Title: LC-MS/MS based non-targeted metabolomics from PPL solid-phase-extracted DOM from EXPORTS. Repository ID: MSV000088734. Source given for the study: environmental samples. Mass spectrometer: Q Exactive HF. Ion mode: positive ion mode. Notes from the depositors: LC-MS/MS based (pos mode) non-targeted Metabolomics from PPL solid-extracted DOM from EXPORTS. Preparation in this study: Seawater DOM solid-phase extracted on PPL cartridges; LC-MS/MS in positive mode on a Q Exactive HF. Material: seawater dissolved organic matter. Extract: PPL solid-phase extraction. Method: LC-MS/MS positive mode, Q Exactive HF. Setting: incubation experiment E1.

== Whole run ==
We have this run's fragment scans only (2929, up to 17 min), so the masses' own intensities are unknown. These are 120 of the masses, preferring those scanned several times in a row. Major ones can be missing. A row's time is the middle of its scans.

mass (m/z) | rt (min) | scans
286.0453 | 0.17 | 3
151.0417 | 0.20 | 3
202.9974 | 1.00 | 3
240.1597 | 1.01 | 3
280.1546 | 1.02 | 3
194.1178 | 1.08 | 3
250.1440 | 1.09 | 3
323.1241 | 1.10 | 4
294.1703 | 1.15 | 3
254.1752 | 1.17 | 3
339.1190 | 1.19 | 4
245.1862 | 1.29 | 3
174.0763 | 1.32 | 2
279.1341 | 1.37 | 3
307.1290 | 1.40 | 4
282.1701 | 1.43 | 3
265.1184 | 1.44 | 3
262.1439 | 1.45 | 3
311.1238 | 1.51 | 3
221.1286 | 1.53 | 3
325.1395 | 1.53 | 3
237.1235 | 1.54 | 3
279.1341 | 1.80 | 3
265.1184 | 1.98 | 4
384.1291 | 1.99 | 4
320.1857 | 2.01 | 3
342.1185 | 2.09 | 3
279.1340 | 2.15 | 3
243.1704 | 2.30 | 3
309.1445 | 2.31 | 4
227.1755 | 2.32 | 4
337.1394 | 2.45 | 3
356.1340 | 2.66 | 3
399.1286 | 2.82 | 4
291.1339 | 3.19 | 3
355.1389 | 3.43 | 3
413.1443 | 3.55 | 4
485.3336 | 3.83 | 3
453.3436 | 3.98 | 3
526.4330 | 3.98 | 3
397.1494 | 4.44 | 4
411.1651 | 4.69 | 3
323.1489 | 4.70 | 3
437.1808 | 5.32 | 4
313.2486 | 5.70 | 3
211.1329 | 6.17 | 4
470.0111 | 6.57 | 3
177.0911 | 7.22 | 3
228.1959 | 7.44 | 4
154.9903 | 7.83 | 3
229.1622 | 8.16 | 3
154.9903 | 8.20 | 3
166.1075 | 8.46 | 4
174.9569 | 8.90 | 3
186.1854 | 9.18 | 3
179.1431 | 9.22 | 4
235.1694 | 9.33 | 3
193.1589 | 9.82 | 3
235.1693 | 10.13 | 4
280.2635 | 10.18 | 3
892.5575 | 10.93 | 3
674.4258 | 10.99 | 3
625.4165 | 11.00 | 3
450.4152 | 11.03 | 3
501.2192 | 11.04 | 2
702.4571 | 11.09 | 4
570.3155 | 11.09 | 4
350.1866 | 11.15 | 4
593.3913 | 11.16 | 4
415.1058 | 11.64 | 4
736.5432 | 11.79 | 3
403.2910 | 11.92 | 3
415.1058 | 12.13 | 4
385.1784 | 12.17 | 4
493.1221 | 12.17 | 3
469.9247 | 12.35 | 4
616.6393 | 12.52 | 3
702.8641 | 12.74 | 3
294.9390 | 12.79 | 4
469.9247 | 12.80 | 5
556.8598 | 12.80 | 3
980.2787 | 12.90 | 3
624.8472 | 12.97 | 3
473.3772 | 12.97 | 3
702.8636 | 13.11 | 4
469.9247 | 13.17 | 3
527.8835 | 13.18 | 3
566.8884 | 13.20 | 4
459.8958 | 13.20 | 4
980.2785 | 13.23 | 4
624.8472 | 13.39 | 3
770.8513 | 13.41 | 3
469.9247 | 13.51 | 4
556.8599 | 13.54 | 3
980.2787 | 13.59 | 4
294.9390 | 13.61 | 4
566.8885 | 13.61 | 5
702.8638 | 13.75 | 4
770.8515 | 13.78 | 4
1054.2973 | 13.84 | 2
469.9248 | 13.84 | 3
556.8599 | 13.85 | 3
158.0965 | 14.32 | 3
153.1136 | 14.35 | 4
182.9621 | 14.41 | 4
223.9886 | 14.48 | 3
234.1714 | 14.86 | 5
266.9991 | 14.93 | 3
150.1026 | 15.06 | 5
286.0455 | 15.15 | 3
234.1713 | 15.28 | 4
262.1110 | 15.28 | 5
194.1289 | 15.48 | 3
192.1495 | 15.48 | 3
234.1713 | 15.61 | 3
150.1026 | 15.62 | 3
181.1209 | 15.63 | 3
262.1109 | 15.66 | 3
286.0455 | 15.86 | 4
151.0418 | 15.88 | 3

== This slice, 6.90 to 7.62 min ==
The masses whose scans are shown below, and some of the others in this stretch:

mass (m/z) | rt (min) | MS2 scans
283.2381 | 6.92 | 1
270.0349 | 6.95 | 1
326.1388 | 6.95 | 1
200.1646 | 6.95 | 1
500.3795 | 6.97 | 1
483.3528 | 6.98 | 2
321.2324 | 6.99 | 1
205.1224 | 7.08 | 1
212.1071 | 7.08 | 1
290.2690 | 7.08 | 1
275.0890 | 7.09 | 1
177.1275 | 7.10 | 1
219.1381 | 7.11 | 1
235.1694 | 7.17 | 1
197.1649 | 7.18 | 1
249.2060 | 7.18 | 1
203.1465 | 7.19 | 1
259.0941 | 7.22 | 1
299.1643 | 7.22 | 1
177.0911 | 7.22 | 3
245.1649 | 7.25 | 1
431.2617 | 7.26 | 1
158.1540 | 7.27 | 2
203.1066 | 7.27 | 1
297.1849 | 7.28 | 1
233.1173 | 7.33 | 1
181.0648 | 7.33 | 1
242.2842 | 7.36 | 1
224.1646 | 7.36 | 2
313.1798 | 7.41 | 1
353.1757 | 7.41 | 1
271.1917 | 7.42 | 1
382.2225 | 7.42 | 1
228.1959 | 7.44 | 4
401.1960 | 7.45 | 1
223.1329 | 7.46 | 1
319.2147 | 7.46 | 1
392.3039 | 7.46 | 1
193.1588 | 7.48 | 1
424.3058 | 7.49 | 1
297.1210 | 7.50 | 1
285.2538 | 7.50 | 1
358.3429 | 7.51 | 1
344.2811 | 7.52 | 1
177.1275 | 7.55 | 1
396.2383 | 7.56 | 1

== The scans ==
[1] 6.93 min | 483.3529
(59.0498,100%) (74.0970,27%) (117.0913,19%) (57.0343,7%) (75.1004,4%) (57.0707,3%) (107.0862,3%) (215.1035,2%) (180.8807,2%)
Likely PPG (8), CC(O)COC(C)COC(C)COC(C)COC(C)COC(C)COC(C)COC(C)CO or a close isomer (C24H50O9, [M+H]+). Estimated probability 0.78. Likely class: Organooxygen compounds.
Peaks:
57.0343 = C3H5O+
59.0498 = C3H7O+
117.0913 = C6H13O2+
Possible structures for C24H50O9 [M+H]+ (probability):
PPG (8), CC(O)COC(C)COC(C)COC(C)COC(C)COC(C)COC(C)COC(C)CO, p=0.43
CC(O)COC(C)COC(C)COC(C)COCC(C)OCC(C)OCC(C)OCC(C)O, p=0.06
something else, p=0.51

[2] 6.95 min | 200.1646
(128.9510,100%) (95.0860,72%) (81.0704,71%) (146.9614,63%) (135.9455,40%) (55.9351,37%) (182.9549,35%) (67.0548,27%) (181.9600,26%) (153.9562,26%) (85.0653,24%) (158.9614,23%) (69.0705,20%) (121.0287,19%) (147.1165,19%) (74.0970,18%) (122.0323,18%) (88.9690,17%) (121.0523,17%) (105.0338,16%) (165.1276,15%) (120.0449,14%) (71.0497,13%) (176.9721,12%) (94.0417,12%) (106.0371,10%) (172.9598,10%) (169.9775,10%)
The ion is C11H22NO2+.

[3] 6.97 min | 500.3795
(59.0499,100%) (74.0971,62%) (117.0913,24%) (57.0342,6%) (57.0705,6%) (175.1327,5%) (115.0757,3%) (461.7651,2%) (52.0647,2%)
Appears at about the same time as scan 1, and the two masses fit one molecule, C24H50O9, as [M+H]+ there and [M+NH4]+ here. That would make the ion C24H54NO9+.
Peaks:
57.0342 = C3H5O+
57.0705 = C4H9+
59.0499 = C3H7O+
117.0913 = C6H13O2+
175.1327 = C9H19O3+

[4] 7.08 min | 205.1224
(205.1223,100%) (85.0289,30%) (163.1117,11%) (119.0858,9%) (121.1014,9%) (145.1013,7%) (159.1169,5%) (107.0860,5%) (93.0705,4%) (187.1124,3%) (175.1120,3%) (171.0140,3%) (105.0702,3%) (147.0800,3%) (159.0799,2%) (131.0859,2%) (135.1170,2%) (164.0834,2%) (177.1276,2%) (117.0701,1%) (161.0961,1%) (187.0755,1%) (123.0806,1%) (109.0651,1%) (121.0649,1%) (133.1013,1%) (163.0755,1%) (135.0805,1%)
The ion is C13H17O2+. Estimated probability 1.00.
Peaks:
85.0289 = C4H5O2+
93.0705 = C7H9+
105.0702 = C8H9+
107.0860 = C8H11+
117.0701 = C9H9+
119.0858 = C9H11+
121.1014 = C9H13+
131.0859 = C10H11+
135.1170 = C10H15+
145.1013 = C11H13+
147.0800 = C10H11O+
159.0799 = C11H11O+
159.1169 = C12H15+
161.0961 = C11H13O+
163.1117 = C11H15O+
175.1120 = C12H15O+
177.1276 = C12H17O+
187.1124 = C13H15O+
205.1223 = C13H17O2+ precursor

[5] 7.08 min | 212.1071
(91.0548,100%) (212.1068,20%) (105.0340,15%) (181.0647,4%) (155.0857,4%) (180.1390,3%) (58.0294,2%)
The ion is C14H14NO+. Estimated probability 1.00. Likely class: Benzene and substituted derivatives.
Peaks:
91.0548 = C7H7+
105.0340 = C7H5O+
181.0647 = C13H9O+
212.1068 = C14H14NO+ precursor

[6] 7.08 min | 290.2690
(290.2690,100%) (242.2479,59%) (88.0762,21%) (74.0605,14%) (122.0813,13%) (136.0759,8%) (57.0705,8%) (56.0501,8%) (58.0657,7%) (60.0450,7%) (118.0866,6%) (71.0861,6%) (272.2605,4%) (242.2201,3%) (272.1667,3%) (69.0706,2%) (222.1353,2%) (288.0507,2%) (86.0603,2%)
The ion is C16H36NO3+. Estimated probability 0.99. Likely class: Organonitrogen compounds.
Peaks:
56.0501 = C3H6N+
57.0705 = C4H9+
58.0657 = C3H8N+
60.0450 = C2H6NO+
71.0861 = C5H11+
74.0605 = C3H8NO+
88.0762 = C4H10NO+
118.0866 = C5H12NO2+
122.0813 = C4H12NO3+
242.2479 = C15H32NO+
290.2690 = C16H36NO3+ precursor

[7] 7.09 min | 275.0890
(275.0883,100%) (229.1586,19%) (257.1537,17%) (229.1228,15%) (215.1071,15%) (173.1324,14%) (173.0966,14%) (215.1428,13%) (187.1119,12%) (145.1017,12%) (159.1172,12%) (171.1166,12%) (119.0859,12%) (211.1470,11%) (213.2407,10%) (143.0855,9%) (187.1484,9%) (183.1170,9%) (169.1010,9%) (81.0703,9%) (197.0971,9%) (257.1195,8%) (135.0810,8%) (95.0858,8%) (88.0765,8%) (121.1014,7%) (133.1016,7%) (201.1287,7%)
Best ion formula, uncertain: C13H16NaO5+. This spectrum alone may not be enough to confirm it.

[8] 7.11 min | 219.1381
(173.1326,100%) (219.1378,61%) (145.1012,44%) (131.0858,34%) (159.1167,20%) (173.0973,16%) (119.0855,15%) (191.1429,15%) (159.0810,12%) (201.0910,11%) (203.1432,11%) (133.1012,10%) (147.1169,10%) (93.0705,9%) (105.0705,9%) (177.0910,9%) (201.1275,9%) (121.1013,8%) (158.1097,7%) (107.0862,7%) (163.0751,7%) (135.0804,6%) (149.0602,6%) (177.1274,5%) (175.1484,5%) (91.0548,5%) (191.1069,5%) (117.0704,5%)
The ion is C14H19O2+. Estimated probability 1.00.
Peaks:
91.0548 = C7H7+
93.0705 = C7H9+
105.0705 = C8H9+
107.0862 = C8H11+
117.0704 = C9H9+
119.0855 = C9H11+
121.1013 = C9H13+
131.0858 = C10H11+
133.1012 = C10H13+
135.0804 = C9H11O+
145.1012 = C11H13+
147.1169 = C11H15+
149.0602 = C9H9O2+
159.0810 = C11H11O+
159.1167 = C12H15+
163.0751 = C10H11O2+
173.0973 = C12H13O+
173.1326 = C13H17+
175.1484 = C13H19+
177.0910 = C11H13O2+
177.1274 = C12H17O+
191.1069 = C12H15O2+
191.1429 = C13H19O+
201.1275 = C14H17O+
219.1378 = C14H19O2+ precursor

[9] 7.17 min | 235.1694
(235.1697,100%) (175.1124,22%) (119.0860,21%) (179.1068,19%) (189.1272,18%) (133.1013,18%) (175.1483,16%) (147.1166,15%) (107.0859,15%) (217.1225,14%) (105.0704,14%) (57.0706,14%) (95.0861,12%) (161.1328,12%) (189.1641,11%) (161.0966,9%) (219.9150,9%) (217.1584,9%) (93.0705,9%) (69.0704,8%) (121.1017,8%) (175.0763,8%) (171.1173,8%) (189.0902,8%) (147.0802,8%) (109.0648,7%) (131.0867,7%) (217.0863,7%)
The ion is C15H23O2+. Estimated probability 1.00.
Peaks:
57.0706 = C4H9+
69.0704 = C5H9+
93.0705 = C7H9+
95.0861 = C7H11+
105.0704 = C8H9+
107.0859 = C8H11+
109.0648 = C7H9O+
119.0860 = C9H11+
121.1017 = C9H13+
131.0867 = C10H11+
133.1013 = C10H13+
147.0802 = C10H11O+
147.1166 = C11H15+
161.0966 = C11H13O+
161.1328 = C12H17+
171.1173 = C13H15+
175.1124 = C12H15O+
175.1483 = C13H19+
179.1068 = C11H15O2+
189.1272 = C13H17O+
189.1641 = C14H21+
217.1584 = C15H21O+
235.1697 = C15H23O2+ precursor

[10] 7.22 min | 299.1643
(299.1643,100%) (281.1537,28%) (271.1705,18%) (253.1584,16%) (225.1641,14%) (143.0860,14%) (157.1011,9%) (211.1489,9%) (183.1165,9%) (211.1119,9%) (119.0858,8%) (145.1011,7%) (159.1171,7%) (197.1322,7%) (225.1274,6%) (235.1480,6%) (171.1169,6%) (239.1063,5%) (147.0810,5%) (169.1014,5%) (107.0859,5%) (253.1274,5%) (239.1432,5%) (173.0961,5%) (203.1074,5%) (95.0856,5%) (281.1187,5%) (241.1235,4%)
The ion is C19H23O3+. Estimated probability 1.00.
Peaks:
95.0856 = C7H11+
107.0859 = C8H11+
119.0858 = C9H11+
143.0860 = C11H11+
145.1011 = C11H13+
147.0810 = C10H11O+
157.1011 = C12H13+
159.1171 = C12H15+
169.1014 = C13H13+
171.1169 = C13H15+
173.0961 = C12H13O+
183.1165 = C14H15+
197.1322 = C15H17+
203.1074 = C13H15O2+
211.1119 = C15H15O+
211.1489 = C16H19+
225.1274 = C16H17O+
225.1641 = C17H21+
235.1480 = C18H19+
239.1063 = C16H15O2+
239.1432 = C17H19O+
241.1235 = C16H17O2+
253.1584 = C18H21O+
271.1705 = C18H23O2+
281.1537 = C19H21O2+
299.1643 = C19H23O3+ precursor

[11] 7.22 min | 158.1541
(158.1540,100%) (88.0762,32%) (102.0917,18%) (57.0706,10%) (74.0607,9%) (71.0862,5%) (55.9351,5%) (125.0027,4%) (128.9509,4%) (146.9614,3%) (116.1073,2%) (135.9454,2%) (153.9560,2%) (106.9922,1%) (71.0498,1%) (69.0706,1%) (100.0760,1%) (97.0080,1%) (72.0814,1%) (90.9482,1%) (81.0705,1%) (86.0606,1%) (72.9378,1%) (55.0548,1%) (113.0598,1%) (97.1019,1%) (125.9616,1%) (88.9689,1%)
Ion C9H20NO+, likely [M+H]+ of C9H19NO; structure open. Estimated probability 0.99.
Peaks:
57.0706 = C4H9+
69.0706 = C5H9+
71.0498 = C4H7O+
71.0862 = C5H11+
74.0607 = C3H8NO+
88.0762 = C4H10NO+
100.0760 = C5H10NO+
102.0917 = C5H12NO+
116.1073 = C6H14NO+
158.1540 = C9H20NO+ precursor
Possible structures for C9H19NO [M+H]+ (probability):
Nonanamide, CCCCCCCCC(N)=O, p=0.32
something else, p=0.68

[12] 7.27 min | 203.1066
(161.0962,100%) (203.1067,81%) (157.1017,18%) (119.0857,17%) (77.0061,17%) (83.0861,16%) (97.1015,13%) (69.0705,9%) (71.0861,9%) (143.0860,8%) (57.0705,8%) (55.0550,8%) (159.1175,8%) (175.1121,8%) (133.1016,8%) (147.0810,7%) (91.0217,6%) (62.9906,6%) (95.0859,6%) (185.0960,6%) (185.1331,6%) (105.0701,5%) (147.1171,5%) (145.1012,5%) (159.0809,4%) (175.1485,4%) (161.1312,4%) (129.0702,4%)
The ion is C13H15O2+. Estimated probability 1.00.
Peaks:
55.0550 = C4H7+
57.0705 = C4H9+
69.0705 = C5H9+
71.0861 = C5H11+
83.0861 = C6H11+
95.0859 = C7H11+
105.0701 = C8H9+
119.0857 = C9H11+
133.1016 = C10H13+
143.0860 = C11H11+
145.1012 = C11H13+
147.0810 = C10H11O+
147.1171 = C11H15+
157.1017 = C12H13+
159.0809 = C11H11O+
159.1175 = C12H15+
161.0962 = C11H13O+
175.1121 = C12H15O+
185.0960 = C13H13O+
203.1067 = C13H15O2+ precursor

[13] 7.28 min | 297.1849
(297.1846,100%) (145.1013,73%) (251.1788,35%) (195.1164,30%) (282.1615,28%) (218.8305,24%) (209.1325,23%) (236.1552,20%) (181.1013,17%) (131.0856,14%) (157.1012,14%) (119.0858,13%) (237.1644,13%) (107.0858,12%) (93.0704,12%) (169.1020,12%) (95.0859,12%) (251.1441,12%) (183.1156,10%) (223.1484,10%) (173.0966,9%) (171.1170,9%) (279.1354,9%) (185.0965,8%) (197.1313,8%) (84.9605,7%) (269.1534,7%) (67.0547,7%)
The ion is C20H25O2+. Estimated probability 1.00. Likely class: Prenol lipids.
Peaks:
67.0547 = C5H7+
93.0704 = C7H9+
95.0859 = C7H11+
107.0858 = C8H11+
119.0858 = C9H11+
131.0856 = C10H11+
145.1013 = C11H13+
157.1012 = C12H13+
169.1020 = C13H13+
171.1170 = C13H15+
173.0966 = C12H13O+
181.1013 = C14H13+
185.0965 = C13H13O+
195.1164 = C15H15+
209.1325 = C16H17+
223.1484 = C17H19+
237.1644 = C18H21+
251.1441 = C18H19O+
269.1534 = C18H21O2+
282.1615 = C19H22O2+•
297.1846 = C20H25O2+ precursor

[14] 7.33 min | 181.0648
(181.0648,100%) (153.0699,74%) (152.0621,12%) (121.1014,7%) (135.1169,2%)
The ion is C13H9O+. Estimated probability 1.00.
Peaks:
152.0621 = C12H8+•
153.0699 = C12H9+
181.0648 = C13H9O+ precursor

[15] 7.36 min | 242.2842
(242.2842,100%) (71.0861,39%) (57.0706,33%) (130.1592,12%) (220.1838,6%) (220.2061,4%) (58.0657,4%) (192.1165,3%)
The ion is C16H36N+. Estimated probability 1.00. Likely class: Organonitrogen compounds.
Peaks:
57.0706 = C4H9+
58.0657 = C3H8N+
71.0861 = C5H11+
130.1592 = C8H20N+
242.2842 = C16H36N+ precursor

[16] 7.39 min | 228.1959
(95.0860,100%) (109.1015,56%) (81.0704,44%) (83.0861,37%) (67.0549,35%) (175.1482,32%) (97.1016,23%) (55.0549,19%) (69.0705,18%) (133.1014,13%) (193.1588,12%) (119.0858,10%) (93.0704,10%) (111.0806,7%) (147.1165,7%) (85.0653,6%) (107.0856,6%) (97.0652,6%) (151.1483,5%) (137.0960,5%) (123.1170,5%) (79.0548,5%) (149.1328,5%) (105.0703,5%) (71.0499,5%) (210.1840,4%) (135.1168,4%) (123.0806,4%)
The ion is C13H26NO2+. Estimated probability 1.00. Likely class: Fatty Acyls.
Peaks:
55.0549 = C4H7+
67.0549 = C5H7+
69.0705 = C5H9+
71.0499 = C4H7O+
79.0548 = C6H7+
81.0704 = C6H9+
83.0861 = C6H11+
85.0653 = C5H9O+
93.0704 = C7H9+
95.0860 = C7H11+
97.0652 = C6H9O+
97.1016 = C7H13+
105.0703 = C8H9+
107.0856 = C8H11+
109.1015 = C8H13+
111.0806 = C7H11O+
119.0858 = C9H11+
123.1170 = C9H15+
133.1014 = C10H13+
147.1165 = C11H15+
149.1328 = C11H17+
151.1483 = C11H19+
175.1482 = C13H19+
193.1588 = C13H21O+

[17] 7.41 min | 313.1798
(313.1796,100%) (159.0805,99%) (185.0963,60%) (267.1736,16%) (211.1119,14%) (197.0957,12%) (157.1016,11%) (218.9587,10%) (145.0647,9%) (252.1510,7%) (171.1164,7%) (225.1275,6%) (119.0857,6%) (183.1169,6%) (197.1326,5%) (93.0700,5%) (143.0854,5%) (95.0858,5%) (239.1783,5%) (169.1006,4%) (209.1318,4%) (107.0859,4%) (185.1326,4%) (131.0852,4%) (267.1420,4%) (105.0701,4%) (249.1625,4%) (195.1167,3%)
Ion C20H25O3+, likely [M+H]+ of C20H24O3; structure open. Estimated probability 0.80. Likely class: Prenol lipids.
Peaks:
93.0700 = C7H9+
95.0858 = C7H11+
107.0859 = C8H11+
119.0857 = C9H11+
143.0854 = C11H11+
145.0647 = C10H9O+
157.1016 = C12H13+
159.0805 = C11H11O+
171.1164 = C13H15+
183.1169 = C14H15+
185.0963 = C13H13O+
197.0957 = C14H13O+
197.1326 = C15H17+
211.1119 = C15H15O+
225.1275 = C16H17O+
313.1796 = C20H25O3+ precursor
Possible structures (probability):
C=C(C)c1ccc2c(c1)C(=O)CC1C(C)(C(=O)O)CCCC21C as [M+H]+ (in silico), p=0.09
15-Hydroxy-7-oxodehydroabietic acid, CC(C)(O)c1ccc2c(c1)C(=O)CC1C(C)(C(=O)O)CCCC21C as [M+H-H2O]+, p=0.08
something else, p=0.83

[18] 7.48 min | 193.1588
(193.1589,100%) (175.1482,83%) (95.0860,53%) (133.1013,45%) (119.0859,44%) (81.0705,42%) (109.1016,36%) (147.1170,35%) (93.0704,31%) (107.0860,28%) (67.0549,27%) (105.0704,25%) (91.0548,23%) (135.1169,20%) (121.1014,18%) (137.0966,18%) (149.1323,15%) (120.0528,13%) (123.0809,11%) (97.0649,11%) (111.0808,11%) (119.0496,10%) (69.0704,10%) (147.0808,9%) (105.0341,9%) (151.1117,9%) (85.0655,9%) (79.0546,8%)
The ion is C13H21O+. Possibly formed in the source. Estimated probability 1.00.
Peaks:
67.0549 = C5H7+
69.0704 = C5H9+
79.0546 = C6H7+
81.0705 = C6H9+
85.0655 = C5H9O+
91.0548 = C7H7+
93.0704 = C7H9+
95.0860 = C7H11+
97.0649 = C6H9O+
105.0704 = C8H9+
107.0860 = C8H11+
109.1016 = C8H13+
111.0808 = C7H11O+
119.0859 = C9H11+
121.1014 = C9H13+
123.0809 = C8H11O+
133.1013 = C10H13+
135.1169 = C10H15+
137.0966 = C9H13O+
147.1170 = C11H15+
149.1323 = C11H17+
151.1117 = C10H15O+
175.1482 = C13H19+
193.1589 = C13H21O+ precursor

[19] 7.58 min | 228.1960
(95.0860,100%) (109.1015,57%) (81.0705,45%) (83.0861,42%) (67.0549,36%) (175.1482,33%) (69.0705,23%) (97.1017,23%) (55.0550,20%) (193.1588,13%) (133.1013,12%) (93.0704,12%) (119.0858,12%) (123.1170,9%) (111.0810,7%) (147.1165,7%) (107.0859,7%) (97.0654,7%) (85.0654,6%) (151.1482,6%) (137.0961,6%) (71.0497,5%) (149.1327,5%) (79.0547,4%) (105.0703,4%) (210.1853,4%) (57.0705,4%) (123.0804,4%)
The ion is C13H26NO2+. Estimated probability 1.00. Likely class: Fatty Acyls.
Peaks:
55.0550 = C4H7+
57.0705 = C4H9+
67.0549 = C5H7+
69.0705 = C5H9+
71.0497 = C4H7O+
79.0547 = C6H7+
81.0705 = C6H9+
83.0861 = C6H11+
85.0654 = C5H9O+
93.0704 = C7H9+
95.0860 = C7H11+
97.0654 = C6H9O+
97.1017 = C7H13+
105.0703 = C8H9+
107.0859 = C8H11+
109.1015 = C8H13+
111.0810 = C7H11O+
119.0858 = C9H11+
123.1170 = C9H15+
133.1013 = C10H13+
147.1165 = C11H15+
149.1327 = C11H17+
151.1482 = C11H19+
175.1482 = C13H19+
193.1588 = C13H21O+
210.1853 = C13H24NO+

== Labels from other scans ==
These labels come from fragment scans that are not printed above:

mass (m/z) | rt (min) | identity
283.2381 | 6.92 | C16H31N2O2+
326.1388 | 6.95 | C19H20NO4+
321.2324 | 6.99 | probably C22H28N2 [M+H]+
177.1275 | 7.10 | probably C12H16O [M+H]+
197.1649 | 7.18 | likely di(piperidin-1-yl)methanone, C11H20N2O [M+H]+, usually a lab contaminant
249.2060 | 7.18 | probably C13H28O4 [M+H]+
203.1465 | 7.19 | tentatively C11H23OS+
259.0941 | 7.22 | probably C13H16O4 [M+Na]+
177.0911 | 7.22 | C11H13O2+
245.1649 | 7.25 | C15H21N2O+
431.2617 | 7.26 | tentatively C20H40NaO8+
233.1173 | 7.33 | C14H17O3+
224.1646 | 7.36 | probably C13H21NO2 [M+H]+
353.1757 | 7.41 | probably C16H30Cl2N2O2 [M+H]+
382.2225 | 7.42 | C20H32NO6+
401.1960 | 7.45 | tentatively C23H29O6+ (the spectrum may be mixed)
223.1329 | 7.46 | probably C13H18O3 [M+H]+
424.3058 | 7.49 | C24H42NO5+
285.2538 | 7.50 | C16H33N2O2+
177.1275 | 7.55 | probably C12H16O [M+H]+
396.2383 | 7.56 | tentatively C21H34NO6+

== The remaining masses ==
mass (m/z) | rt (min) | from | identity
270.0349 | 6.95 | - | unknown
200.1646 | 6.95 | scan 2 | probably C11H22NO2+
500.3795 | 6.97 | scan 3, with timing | probably [M+NH4]+ of the molecule that gives 483.3528 (likely PPG (8) or an isomer), usually a lab contaminant
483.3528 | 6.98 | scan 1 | likely PPG (8) or an isomer, C24H50O9 [M+H]+, usually a lab contaminant
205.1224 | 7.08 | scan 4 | C13H17O2+
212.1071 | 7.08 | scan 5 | C14H14NO+
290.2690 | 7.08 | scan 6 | C16H36NO3+
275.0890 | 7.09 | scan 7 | tentatively C13H16NaO5+
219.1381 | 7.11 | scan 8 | C14H19O2+
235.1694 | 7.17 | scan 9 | C15H23O2+
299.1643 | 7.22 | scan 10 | C19H23O3+
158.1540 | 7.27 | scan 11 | probably C9H19NO [M+H]+
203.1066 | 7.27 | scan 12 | C13H15O2+
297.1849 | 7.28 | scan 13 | C20H25O2+
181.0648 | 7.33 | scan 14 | C13H9O+
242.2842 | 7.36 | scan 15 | C16H36N+
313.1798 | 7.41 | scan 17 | probably C20H24O3 [M+H]+
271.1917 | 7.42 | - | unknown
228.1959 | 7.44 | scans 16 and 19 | C13H26NO2+
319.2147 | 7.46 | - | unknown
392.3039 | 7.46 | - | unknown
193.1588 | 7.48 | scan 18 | C13H21O+
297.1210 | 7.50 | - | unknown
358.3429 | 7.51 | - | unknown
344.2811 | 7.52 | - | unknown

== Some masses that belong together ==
- At 6.98 min, 2 masses probably come from one molecule, likely PPG (8) or an isomer (C24H50O9), usually a lab contaminant: 483.3528 [M+H]+ and 500.3795 [M+NH4]+.